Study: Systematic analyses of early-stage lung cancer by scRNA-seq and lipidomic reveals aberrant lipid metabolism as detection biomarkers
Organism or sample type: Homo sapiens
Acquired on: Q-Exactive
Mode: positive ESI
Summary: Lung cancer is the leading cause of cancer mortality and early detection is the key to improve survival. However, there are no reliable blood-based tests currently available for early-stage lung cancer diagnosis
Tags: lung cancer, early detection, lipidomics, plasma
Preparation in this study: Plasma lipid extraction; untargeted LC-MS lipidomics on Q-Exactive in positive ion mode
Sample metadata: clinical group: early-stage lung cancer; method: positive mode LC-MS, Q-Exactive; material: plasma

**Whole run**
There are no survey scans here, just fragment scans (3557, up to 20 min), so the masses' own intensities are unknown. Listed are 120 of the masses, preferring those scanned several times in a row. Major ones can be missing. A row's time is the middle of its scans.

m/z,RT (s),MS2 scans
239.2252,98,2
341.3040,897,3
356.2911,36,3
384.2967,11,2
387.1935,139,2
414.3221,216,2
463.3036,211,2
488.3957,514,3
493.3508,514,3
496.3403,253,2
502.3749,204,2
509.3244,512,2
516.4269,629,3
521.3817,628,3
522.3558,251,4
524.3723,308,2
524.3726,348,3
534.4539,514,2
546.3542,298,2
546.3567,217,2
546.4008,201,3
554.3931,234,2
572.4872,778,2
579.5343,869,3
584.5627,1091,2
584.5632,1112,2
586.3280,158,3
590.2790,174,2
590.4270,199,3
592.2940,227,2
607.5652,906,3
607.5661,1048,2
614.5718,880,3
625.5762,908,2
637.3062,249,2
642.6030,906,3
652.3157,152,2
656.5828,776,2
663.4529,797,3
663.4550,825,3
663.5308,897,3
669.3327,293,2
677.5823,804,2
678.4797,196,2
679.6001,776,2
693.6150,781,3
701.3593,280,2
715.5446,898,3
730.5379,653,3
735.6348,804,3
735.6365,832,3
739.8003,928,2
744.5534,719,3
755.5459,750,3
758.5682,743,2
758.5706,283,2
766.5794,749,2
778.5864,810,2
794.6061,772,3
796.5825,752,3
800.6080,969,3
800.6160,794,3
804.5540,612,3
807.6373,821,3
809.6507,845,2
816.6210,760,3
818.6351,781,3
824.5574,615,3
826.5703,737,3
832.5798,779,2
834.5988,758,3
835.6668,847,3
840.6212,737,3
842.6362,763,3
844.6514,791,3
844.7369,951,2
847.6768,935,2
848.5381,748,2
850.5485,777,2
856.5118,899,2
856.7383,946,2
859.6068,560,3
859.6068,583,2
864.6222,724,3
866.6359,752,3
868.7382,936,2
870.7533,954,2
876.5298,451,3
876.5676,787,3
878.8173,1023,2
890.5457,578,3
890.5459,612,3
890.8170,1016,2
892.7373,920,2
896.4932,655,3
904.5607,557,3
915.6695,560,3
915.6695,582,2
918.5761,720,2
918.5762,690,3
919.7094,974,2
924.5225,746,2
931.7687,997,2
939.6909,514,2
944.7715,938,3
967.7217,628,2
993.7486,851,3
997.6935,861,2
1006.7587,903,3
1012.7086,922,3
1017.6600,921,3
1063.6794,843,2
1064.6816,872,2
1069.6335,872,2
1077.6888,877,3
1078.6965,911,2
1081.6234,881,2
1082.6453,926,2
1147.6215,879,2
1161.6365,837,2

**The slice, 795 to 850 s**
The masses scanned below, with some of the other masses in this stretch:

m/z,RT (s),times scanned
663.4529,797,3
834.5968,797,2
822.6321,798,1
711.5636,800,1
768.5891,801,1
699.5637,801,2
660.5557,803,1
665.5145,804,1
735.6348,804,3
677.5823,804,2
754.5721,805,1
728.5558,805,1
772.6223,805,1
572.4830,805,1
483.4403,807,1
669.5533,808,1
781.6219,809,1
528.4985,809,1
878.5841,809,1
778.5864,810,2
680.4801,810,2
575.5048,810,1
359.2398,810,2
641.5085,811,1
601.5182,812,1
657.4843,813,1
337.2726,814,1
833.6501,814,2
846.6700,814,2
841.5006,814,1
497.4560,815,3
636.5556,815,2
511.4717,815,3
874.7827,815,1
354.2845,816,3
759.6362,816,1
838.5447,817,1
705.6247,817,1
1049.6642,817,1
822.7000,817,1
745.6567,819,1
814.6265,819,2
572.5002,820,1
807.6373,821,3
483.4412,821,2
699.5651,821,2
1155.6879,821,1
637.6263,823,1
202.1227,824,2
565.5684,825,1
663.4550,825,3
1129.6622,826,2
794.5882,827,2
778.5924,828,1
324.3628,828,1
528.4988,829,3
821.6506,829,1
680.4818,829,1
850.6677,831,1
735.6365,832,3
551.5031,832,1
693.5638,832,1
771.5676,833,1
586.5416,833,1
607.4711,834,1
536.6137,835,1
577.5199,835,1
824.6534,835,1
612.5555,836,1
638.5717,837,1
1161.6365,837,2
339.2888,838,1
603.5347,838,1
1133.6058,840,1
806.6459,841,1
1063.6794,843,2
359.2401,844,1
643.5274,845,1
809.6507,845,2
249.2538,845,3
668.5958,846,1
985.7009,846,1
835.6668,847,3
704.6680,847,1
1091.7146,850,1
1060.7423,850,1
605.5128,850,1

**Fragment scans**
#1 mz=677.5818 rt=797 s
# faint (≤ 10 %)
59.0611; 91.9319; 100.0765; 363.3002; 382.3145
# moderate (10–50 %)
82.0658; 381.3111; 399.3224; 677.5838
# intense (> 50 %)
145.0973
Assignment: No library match. Ranked ion formulas (unconfirmed): C41H77N2O5+ 0.15. Low-mass fragments fit 145.0973 C6H13N2O2+, 82.0658 C5H8N+, 59.0611 C2H7N2+.

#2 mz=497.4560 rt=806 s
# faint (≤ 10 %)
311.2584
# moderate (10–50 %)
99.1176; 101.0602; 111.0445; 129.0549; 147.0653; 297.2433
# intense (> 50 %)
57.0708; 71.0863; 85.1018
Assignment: The ion is C31H61O4+. Estimated probability 0.98.
Peaks:
  57.0708 C4H9+
  71.0863 C5H11+
  85.1018 C6H13+
  99.1176 C7H15+
  101.0602 C5H9O2+
  111.0445 C6H7O2+
  129.0549 C6H9O3+
  147.0653 C6H11O4+
  297.2433 C18H33O3+
  311.2584 C19H35O3+

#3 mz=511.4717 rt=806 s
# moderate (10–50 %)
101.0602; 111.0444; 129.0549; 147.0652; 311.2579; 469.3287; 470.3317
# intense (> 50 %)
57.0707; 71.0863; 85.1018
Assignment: The ion is C32H63O4+. Estimated probability 0.99.
Peaks:
  57.0707 C4H9+
  71.0863 C5H11+
  85.1018 C6H13+
  101.0602 C5H9O2+
  111.0444 C6H7O2+
  129.0549 C6H9O3+
  147.0652 C6H11O4+
  311.2579 C19H35O3+

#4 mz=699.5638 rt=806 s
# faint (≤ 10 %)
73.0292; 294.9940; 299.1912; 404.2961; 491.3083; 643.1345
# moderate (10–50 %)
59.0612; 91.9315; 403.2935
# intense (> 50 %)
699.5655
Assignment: Tentatively CCCCCCCC=CC(CCCCCCC(=O)NC(CCCN)C(=O)O)OC(=O)CCCCCCCC=CCCCCCCCCC or a related isomer (C41H76N2O5, [M+Na]+). Estimated probability 0.51.
Peaks:
  59.0612 C2H7N2+
  73.0292 C3H5O2+
  403.2935 C22H40N2NaO3+
  699.5655 C41H76N2NaO5+ precursor
Structure candidates for C41H76N2O5 [M+Na]+, most likely first:
  CCCCCCCC=CC(CCCCCCC(=O)NC(CCCN)C(=O)O)OC(=O)CCCCCCCC=CCCCCCCCCC (33%)
  something else (67%)

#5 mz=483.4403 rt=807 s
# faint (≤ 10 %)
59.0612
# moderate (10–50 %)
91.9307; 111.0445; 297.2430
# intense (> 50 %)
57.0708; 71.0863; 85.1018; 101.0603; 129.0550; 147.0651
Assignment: C30H59O4+; most likely C30H58O4 as [M+H]+. No structure assigned. Estimated probability 0.98. Likely class: Fatty Acyls.
Peaks:
  57.0708 C4H9+
  71.0863 C5H11+
  85.1018 C6H13+
  101.0603 C5H9O2+
  111.0445 C6H7O2+
  129.0550 C6H9O3+
  147.0651 C6H11O4+
  297.2430 C18H33O3+
Structure candidates for C30H58O4 [M+H]+, most likely first:
  bis(10-methylundecyl) hexanedioate, CC(C)CCCCCCCCCOC(=O)CCCCC(=O)OCCCCCCCCCC(C)C (24%)
  didodecyl hexanedioate, CCCCCCCCCCCCOC(=O)CCCCC(=O)OCCCCCCCCCCCC (9%)
  bis(2-ethyldecyl) hexanedioate, CCCCCCCCC(CC)COC(=O)CCCCC(=O)OCC(CC)CCCCCCCC (5%)
  bis(2-butyloctyl) hexanedioate, CCCCCCC(CCCC)COC(=O)CCCCC(=O)OCC(CCCC)CCCCCC (4%)
  something else (58%)

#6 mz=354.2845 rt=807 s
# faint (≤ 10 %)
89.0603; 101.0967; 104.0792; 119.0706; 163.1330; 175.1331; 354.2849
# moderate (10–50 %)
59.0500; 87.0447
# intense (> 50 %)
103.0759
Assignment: C17H40NO6+; most likely C17H36O6 as [M+NH4]+. No structure assigned. Estimated probability 0.95.
Peaks:
  59.0500 C3H7O+
  87.0447 C4H7O2+
  103.0759 C5H11O2+
  175.1331 C9H19O3+
  354.2849 C17H40NO6+ precursor
Structure candidates for C17H36O6 [M+NH4]+, most likely first:
  CCCCOCCOCCOCOCCOCCOCCCC (42%)
  something else (58%)

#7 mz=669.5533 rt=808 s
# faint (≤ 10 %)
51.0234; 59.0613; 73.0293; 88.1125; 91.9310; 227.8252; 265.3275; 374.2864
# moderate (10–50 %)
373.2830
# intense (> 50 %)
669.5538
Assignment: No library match. Formula: undetermined. Low-mass fragments fit 88.1125 C5H14N+, 73.0293 C3H5O2+, 59.0613 C2H7N2+.

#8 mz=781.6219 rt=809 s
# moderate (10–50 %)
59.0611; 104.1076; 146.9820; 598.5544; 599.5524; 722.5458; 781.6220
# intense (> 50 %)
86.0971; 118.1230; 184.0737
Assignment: Tentatively the lipid SM 40:4;O2 (C45H85N2O6P, [M+H]+). Estimated probability 0.52.
Peaks:
  59.0611 C2H7N2+
  86.0971 C5H12N+
  104.1076 C5H14NO+
  118.1230 C6H16NO+
  184.0737 C5H15NO4P+
  722.5458 C42H77NO6P+ loss of C3H9N
  781.6220 C45H86N2O6P+ precursor

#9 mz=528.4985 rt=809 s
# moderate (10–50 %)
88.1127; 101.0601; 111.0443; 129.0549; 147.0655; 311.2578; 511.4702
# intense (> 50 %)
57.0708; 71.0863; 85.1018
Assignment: The ion is C32H66NO4+. Estimated probability 1.00. Likely class: Fatty Acyls.
Peaks:
  57.0708 C4H9+
  71.0863 C5H11+
  85.1018 C6H13+
  101.0601 C5H9O2+
  111.0443 C6H7O2+
  129.0549 C6H9O3+
  147.0655 C6H11O4+
  511.4702 C32H63O4+ loss of NH3

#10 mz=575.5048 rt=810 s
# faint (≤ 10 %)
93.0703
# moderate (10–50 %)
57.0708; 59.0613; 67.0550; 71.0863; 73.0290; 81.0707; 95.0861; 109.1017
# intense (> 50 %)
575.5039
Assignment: C37H67O4+; most likely C37H68O5 as [M+H-H2O]+. No structure assigned. Estimated probability 0.87.
Peaks:
  57.0708 C4H9+
  67.0550 C5H7+
  71.0863 C5H11+
  73.0290 C3H5O2+
  81.0707 C6H9+
  93.0703 C7H9+
  95.0861 C7H11+
  109.1017 C8H13+
  575.5039 C37H67O4+ precursor

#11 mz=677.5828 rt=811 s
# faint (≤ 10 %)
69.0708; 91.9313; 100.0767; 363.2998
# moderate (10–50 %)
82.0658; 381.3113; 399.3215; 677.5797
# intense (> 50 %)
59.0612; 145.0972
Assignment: Appears at about the same time as scan 4, and the two masses fit one molecule, C41H76N2O5, as [M+Na]+ there and [M+H]+ here. So this ion is probably C41H77N2O5+.
Peaks:
  59.0612 C2H7N2+
  82.0658 C5H8N+
  100.0767 C5H10NO+
  145.0972 C6H13N2O2+
  381.3113 C22H41N2O3+
  399.3215 C22H43N2O4+
  677.5797 C41H77N2O5+ precursor

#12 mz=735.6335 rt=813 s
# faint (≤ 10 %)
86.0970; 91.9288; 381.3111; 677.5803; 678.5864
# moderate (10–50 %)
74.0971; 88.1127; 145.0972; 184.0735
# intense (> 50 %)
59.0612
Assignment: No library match. Formula: undetermined. Low-mass fragments fit 145.0972 C6H13N2O2+, 88.1127 C5H14N+, 74.0971 C4H12N+, 59.0612 C2H7N2+.

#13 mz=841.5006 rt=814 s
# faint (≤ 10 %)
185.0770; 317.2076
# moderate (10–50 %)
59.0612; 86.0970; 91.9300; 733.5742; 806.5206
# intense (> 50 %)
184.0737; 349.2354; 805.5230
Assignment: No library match. Formula: undetermined. Neutral losses: HCl to 805.5230. Low-mass fragments fit 86.0970 C5H12N+, 59.0612 C2H7N2+.

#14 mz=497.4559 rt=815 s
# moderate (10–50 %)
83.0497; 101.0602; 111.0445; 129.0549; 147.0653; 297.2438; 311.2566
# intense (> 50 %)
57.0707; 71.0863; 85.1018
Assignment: The ion is C31H61O4+. Estimated probability 0.98. Likely class: Fatty Acyls.
Peaks:
  57.0707 C4H9+
  71.0863 C5H11+
  83.0497 C5H7O+
  85.1018 C6H13+
  101.0602 C5H9O2+
  111.0445 C6H7O2+
  129.0549 C6H9O3+
  147.0653 C6H11O4+
  297.2438 C18H33O3+

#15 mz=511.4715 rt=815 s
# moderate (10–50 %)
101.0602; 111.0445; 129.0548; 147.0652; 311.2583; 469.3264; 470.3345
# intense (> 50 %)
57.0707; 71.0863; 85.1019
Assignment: The ion is C32H63O4+. Estimated probability 0.99.
Peaks:
  57.0707 C4H9+
  71.0863 C5H11+
  85.1019 C6H13+
  101.0602 C5H9O2+
  111.0445 C6H7O2+
  129.0548 C6H9O3+
  147.0652 C6H11O4+
  311.2583 C19H35O3+

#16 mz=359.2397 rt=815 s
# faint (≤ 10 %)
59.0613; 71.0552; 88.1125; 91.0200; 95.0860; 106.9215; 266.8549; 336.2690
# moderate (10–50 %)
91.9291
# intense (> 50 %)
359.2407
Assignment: The ion is C17H36NaO6+. This ion alone may not settle the call.

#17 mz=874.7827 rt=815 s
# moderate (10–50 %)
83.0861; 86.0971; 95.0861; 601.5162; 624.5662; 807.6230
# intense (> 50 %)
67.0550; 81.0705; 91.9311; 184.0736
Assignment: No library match. Formula: undetermined. Low-mass fragments fit 95.0861 C7H11+, 86.0971 C5H12N+, 83.0861 C6H11+, 81.0705 C6H9+, 67.0550 C5H7+.

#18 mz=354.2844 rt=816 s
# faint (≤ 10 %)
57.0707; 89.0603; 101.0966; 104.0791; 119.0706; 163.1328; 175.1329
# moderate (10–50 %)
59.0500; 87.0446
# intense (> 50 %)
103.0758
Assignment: C17H40NO6+; most likely C17H36O6 as [M+NH4]+. No structure assigned. Estimated probability 0.95.
Peaks:
  59.0500 C3H7O+
  87.0446 C4H7O2+
  103.0758 C5H11O2+
  175.1329 C9H19O3+
Structure candidates for C17H36O6 [M+NH4]+, most likely first:
  CCCCOCCOCCOCOCCOCCOCCCC (42%)
  something else (58%)

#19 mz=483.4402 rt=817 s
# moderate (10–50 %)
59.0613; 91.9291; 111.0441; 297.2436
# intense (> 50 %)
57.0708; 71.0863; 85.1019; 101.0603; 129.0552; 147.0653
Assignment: C30H59O4+; most likely C30H58O4 as [M+H]+. No structure assigned. Estimated probability 0.98.
Peaks:
  57.0708 C4H9+
  71.0863 C5H11+
  85.1019 C6H13+
  101.0603 C5H9O2+
  111.0441 C6H7O2+
  129.0552 C6H9O3+
  147.0653 C6H11O4+
  297.2436 C18H33O3+
Structure candidates for C30H58O4 [M+H]+, most likely first:
  bis(10-methylundecyl) hexanedioate, CC(C)CCCCCCCCCOC(=O)CCCCC(=O)OCCCCCCCCCC(C)C (24%)
  didodecyl hexanedioate, CCCCCCCCCCCCOC(=O)CCCCC(=O)OCCCCCCCCCCCC (9%)
  bis(2-ethyldecyl) hexanedioate, CCCCCCCCC(CC)COC(=O)CCCCC(=O)OCC(CC)CCCCCCCC (5%)
  bis(2-butyloctyl) hexanedioate, CCCCCCC(CCCC)COC(=O)CCCCC(=O)OCC(CCCC)CCCCCC (4%)
  something else (58%)

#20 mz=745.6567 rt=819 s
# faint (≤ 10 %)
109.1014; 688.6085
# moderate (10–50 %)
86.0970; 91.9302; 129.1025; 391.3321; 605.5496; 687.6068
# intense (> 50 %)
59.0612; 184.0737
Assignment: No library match. Formula: undetermined. Low-mass fragments fit 86.0970 C5H12N+, 59.0612 C2H7N2+.

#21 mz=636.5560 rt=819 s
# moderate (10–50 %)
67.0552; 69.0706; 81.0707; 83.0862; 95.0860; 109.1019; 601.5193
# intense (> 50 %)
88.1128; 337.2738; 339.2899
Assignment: The ion is C39H74NO5+. Estimated probability 1.00.
Peaks:
  67.0552 C5H7+
  69.0706 C5H9+
  81.0707 C6H9+
  83.0862 C6H11+
  95.0860 C7H11+
  109.1019 C8H13+
  337.2738 C21H37O3+
  339.2899 C21H39O3+
  601.5193 C39H69O4+ loss of H2O + NH3

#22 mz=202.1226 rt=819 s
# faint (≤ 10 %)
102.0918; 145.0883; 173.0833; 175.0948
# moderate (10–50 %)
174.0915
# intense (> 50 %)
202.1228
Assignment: The ion is C13H16NO+. Estimated probability 1.00.
Peaks:
  174.0915 C11H12NO+ loss of C2H4
  202.1228 C13H16NO+ precursor

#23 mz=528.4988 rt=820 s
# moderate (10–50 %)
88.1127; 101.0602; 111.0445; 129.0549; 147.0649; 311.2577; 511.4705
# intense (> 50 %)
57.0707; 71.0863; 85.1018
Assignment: The ion is C32H66NO4+. Estimated probability 1.00. Likely class: Fatty Acyls.
Peaks:
  57.0707 C4H9+
  71.0863 C5H11+
  85.1018 C6H13+
  101.0602 C5H9O2+
  111.0445 C6H7O2+
  129.0549 C6H9O3+
  147.0649 C6H11O4+
  511.4705 C32H63O4+ loss of NH3

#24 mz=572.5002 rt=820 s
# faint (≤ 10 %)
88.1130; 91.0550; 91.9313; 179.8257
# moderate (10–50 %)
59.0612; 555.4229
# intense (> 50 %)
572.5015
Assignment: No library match. Formula: undetermined. Low-mass fragments fit 91.0550 C7H7+, 88.1130 C5H14N+, 59.0612 C2H7N2+. Often a marker: 91.0550 (benzyl or tropylium); isomers are possible.

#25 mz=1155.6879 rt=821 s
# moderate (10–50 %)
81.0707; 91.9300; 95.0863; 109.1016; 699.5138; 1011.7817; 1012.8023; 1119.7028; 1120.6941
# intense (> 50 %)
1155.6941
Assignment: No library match. Formula: undetermined. Low-mass fragments fit 109.1016 C8H13+, 95.0863 C7H11+, 81.0707 C6H9+.

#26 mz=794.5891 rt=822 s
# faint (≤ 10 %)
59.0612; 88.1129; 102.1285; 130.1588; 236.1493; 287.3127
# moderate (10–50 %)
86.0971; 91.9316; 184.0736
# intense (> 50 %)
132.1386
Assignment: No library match. Formula: undetermined. Low-mass fragments fit 132.1386 C7H18NO+, 86.0971 C5H12N+, 59.0612 C2H7N2+.

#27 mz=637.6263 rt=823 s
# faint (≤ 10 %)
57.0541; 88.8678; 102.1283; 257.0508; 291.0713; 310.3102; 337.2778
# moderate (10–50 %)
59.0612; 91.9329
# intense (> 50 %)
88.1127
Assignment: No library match. Ranked ion formulas (unconfirmed): C40H81N2O3+ 0.69. The first would be C40H80N2O3 as [M+H]+. Under C40H81N2O3+: assigned ions: 310.3102 C20H40NO+, 102.1283 C6H16N+, 88.1127 C5H14N+, 59.0612 C2H7N2+.

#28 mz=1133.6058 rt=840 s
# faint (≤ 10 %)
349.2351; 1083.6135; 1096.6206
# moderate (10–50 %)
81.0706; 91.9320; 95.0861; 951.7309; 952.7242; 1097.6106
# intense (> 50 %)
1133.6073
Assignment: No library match. Formula: undetermined. Low-mass fragments fit 95.0861 C7H11+, 81.0706 C6H9+.

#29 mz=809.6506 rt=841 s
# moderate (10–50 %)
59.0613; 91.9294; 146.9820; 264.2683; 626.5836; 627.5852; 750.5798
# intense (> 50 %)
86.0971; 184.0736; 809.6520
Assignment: Best ion formula, uncertain: C45H91N2NaO6P+. Estimated probability 0.58.
Peaks:
  59.0613 C2H7N2+
  86.0971 C5H12N+
  750.5798 C42H82NNaO6P+ loss of C3H9N
  809.6520 C45H91N2NaO6P+ precursor

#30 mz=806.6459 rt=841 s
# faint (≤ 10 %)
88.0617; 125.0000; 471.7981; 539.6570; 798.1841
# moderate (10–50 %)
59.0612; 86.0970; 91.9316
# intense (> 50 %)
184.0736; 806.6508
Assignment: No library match. Formula: undetermined. Low-mass fragments fit 86.0970 C5H12N+, 59.0612 C2H7N2+.

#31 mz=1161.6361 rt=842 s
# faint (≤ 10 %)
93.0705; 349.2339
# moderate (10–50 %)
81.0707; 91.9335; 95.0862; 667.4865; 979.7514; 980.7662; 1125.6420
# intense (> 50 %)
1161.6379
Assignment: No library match. Formula: undetermined. Low-mass fragments fit 95.0862 C7H11+, 93.0705 C7H9+, 81.0707 C6H9+.

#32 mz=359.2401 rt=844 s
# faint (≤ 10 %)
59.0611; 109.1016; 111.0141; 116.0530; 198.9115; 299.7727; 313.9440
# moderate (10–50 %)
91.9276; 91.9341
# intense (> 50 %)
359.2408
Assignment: The ion is C17H36NaO6+. This ion alone may not settle the call.

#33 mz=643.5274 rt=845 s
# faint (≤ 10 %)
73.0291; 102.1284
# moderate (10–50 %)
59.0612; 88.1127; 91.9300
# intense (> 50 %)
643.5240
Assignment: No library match. Formula: undetermined. Low-mass fragments fit 102.1284 C6H16N+, 88.1127 C5H14N+, 73.0291 C3H5O2+, 59.0612 C2H7N2+.

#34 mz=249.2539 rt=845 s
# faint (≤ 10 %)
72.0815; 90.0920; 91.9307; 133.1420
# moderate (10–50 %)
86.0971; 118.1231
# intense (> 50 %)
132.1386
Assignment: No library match. Formula: undetermined. Low-mass fragments fit 132.1386 C7H18NO+, 118.1231 C6H16NO+.

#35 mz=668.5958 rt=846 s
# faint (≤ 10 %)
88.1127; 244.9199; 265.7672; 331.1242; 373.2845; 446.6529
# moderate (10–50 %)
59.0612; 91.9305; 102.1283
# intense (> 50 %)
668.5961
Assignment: The ion is C42H79NNaO3+. This ion alone may not settle the call.

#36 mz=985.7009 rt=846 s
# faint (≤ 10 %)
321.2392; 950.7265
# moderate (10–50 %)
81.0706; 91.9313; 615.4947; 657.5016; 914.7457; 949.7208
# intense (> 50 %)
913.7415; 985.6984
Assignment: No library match. Formula: undetermined. Low-mass fragments fit 81.0706 C6H9+.

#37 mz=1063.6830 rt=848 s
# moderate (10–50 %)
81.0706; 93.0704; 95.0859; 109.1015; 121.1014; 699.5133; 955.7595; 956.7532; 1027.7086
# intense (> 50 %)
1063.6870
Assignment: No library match. Formula: undetermined. Neutral losses: HCl to 1027.7086. Low-mass fragments fit 121.1014 C9H13+, 109.1015 C8H13+, 95.0859 C7H11+, 93.0704 C7H9+, 81.0706 C6H9+.

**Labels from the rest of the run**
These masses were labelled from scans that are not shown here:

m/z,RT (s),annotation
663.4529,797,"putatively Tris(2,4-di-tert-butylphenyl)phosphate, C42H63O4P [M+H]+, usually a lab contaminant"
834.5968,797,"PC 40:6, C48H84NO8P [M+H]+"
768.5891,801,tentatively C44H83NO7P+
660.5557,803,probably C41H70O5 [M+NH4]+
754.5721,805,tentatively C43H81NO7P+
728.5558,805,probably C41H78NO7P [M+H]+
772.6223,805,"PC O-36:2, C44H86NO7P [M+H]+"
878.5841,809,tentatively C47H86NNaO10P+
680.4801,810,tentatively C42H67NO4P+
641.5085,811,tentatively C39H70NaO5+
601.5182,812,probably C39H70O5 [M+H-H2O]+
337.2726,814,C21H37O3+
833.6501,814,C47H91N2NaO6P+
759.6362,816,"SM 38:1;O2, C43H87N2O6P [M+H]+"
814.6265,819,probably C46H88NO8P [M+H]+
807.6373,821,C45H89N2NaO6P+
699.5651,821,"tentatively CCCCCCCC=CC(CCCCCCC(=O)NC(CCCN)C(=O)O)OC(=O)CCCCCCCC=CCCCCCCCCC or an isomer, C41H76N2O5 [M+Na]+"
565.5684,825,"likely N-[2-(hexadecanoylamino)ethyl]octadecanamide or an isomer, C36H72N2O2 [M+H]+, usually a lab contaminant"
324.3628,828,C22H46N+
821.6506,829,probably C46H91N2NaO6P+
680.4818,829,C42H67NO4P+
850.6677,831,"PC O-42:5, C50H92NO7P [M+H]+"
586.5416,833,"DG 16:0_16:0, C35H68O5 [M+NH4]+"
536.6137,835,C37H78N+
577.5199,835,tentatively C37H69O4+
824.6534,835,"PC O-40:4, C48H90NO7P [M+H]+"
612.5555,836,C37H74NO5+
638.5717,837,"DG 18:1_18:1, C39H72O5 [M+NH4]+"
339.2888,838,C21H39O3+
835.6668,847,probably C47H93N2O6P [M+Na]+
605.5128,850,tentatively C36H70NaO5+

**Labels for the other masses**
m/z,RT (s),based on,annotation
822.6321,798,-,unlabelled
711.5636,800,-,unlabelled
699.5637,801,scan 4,"tentatively CCCCCCCC=CC(CCCCCCC(=O)NC(CCCN)C(=O)O)OC(=O)CCCCCCCC=CCCCCCCCCC or an isomer, C41H76N2O5 [M+Na]+"
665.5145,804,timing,probably [M+Na]+ of the molecule that gives 660.5557 (C41H70O5)
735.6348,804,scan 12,unlabelled
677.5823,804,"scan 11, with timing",probably [M+H]+ of the molecule that gives 699.5637 (C41H76N2O5)
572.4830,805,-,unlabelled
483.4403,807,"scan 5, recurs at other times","probably C30H58O4 [M+H]+ (perhaps background, or a peak's tail)"
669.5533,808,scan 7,unlabelled
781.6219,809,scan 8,"tentatively SM 40:4;O2, C45H85N2O6P [M+H]+"
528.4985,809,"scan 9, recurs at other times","C32H66NO4+ (perhaps background, or a peak's tail)"
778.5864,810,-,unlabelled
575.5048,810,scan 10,probably C37H68O5 [M+H-H2O]+
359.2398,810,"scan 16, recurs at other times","probably C17H36NaO6+ (perhaps background, or a peak's tail)"
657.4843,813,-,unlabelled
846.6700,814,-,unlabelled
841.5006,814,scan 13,unlabelled
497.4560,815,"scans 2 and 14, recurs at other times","C31H61O4+ (perhaps background, or a peak's tail)"
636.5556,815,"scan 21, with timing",probably [M+NH4]+ of the molecule that gives 601.5182 (C39H70O5)
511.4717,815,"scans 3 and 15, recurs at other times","C32H63O4+ (perhaps background, or a peak's tail)"
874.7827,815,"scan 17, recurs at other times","unlabelled (perhaps background, or a peak's tail)"
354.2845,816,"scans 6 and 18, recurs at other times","probably C17H36O6 [M+NH4]+ (perhaps background, or a peak's tail)"
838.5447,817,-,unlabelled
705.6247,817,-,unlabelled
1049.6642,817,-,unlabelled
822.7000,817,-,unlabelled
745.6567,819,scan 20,unlabelled
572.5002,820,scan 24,unlabelled
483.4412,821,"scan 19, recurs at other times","probably C30H58O4 [M+H]+ (perhaps background, or a peak's tail)"
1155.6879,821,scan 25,unlabelled
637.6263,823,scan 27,unlabelled
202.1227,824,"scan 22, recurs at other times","C13H16NO+ (perhaps background, or a peak's tail)"
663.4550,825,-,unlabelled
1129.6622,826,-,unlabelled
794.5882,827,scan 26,unlabelled
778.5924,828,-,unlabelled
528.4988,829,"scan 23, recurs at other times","C32H66NO4+ (perhaps background, or a peak's tail)"
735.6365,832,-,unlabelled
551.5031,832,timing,probably [M+H-H2O]+ of the molecule that gives 586.5416 (DG 16:0_16:0)
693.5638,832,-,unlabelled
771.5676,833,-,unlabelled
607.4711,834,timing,probably [M+K]+ of the molecule that gives 586.5416 (DG 16:0_16:0)
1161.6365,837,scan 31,unlabelled
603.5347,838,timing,probably [M+H-H2O]+ of the molecule that gives 638.5717 (DG 18:1_18:1)
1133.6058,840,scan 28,unlabelled
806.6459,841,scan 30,unlabelled
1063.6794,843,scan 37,unlabelled
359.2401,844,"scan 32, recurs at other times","probably C17H36NaO6+ (perhaps background, or a peak's tail)"
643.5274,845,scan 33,unlabelled
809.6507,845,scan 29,tentatively C45H91N2NaO6P+
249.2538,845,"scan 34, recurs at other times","unlabelled (perhaps background, or a peak's tail)"
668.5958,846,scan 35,probably C42H79NNaO3+
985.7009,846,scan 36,unlabelled
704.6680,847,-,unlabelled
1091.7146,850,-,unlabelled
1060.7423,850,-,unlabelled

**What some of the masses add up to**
- At 801 s, 2 masses probably come from one molecule, tentatively CCCCCCCC=CC(CCCCCCC(=O)NC(CCCN)C(=O)O)OC(=O)CCCCCCCC=CCCCCCCCCC or an isomer (C41H76N2O5): 699.5637 [M+Na]+ and 677.5823 [M+H]+.
- At 803 s, 2 masses probably come from one molecule, C41H70O5: 660.5557 [M+NH4]+ and 665.5145 [M+Na]+.
- At 812 s, 2 masses probably come from one molecule, C39H70O5: 601.5182 [M+H-H2O]+ and 636.5556 [M+NH4]+.
- At 833 s, 3 masses probably come from one molecule, DG 16:0_16:0 (C35H68O5): 586.5416 [M+NH4]+, 607.4711 [M+K]+ and 551.5031 [M+H-H2O]+.
- At 837 s, 2 masses probably come from one molecule, DG 18:1_18:1 (C39H72O5): 638.5717 [M+NH4]+ and 603.5347 [M+H-H2O]+.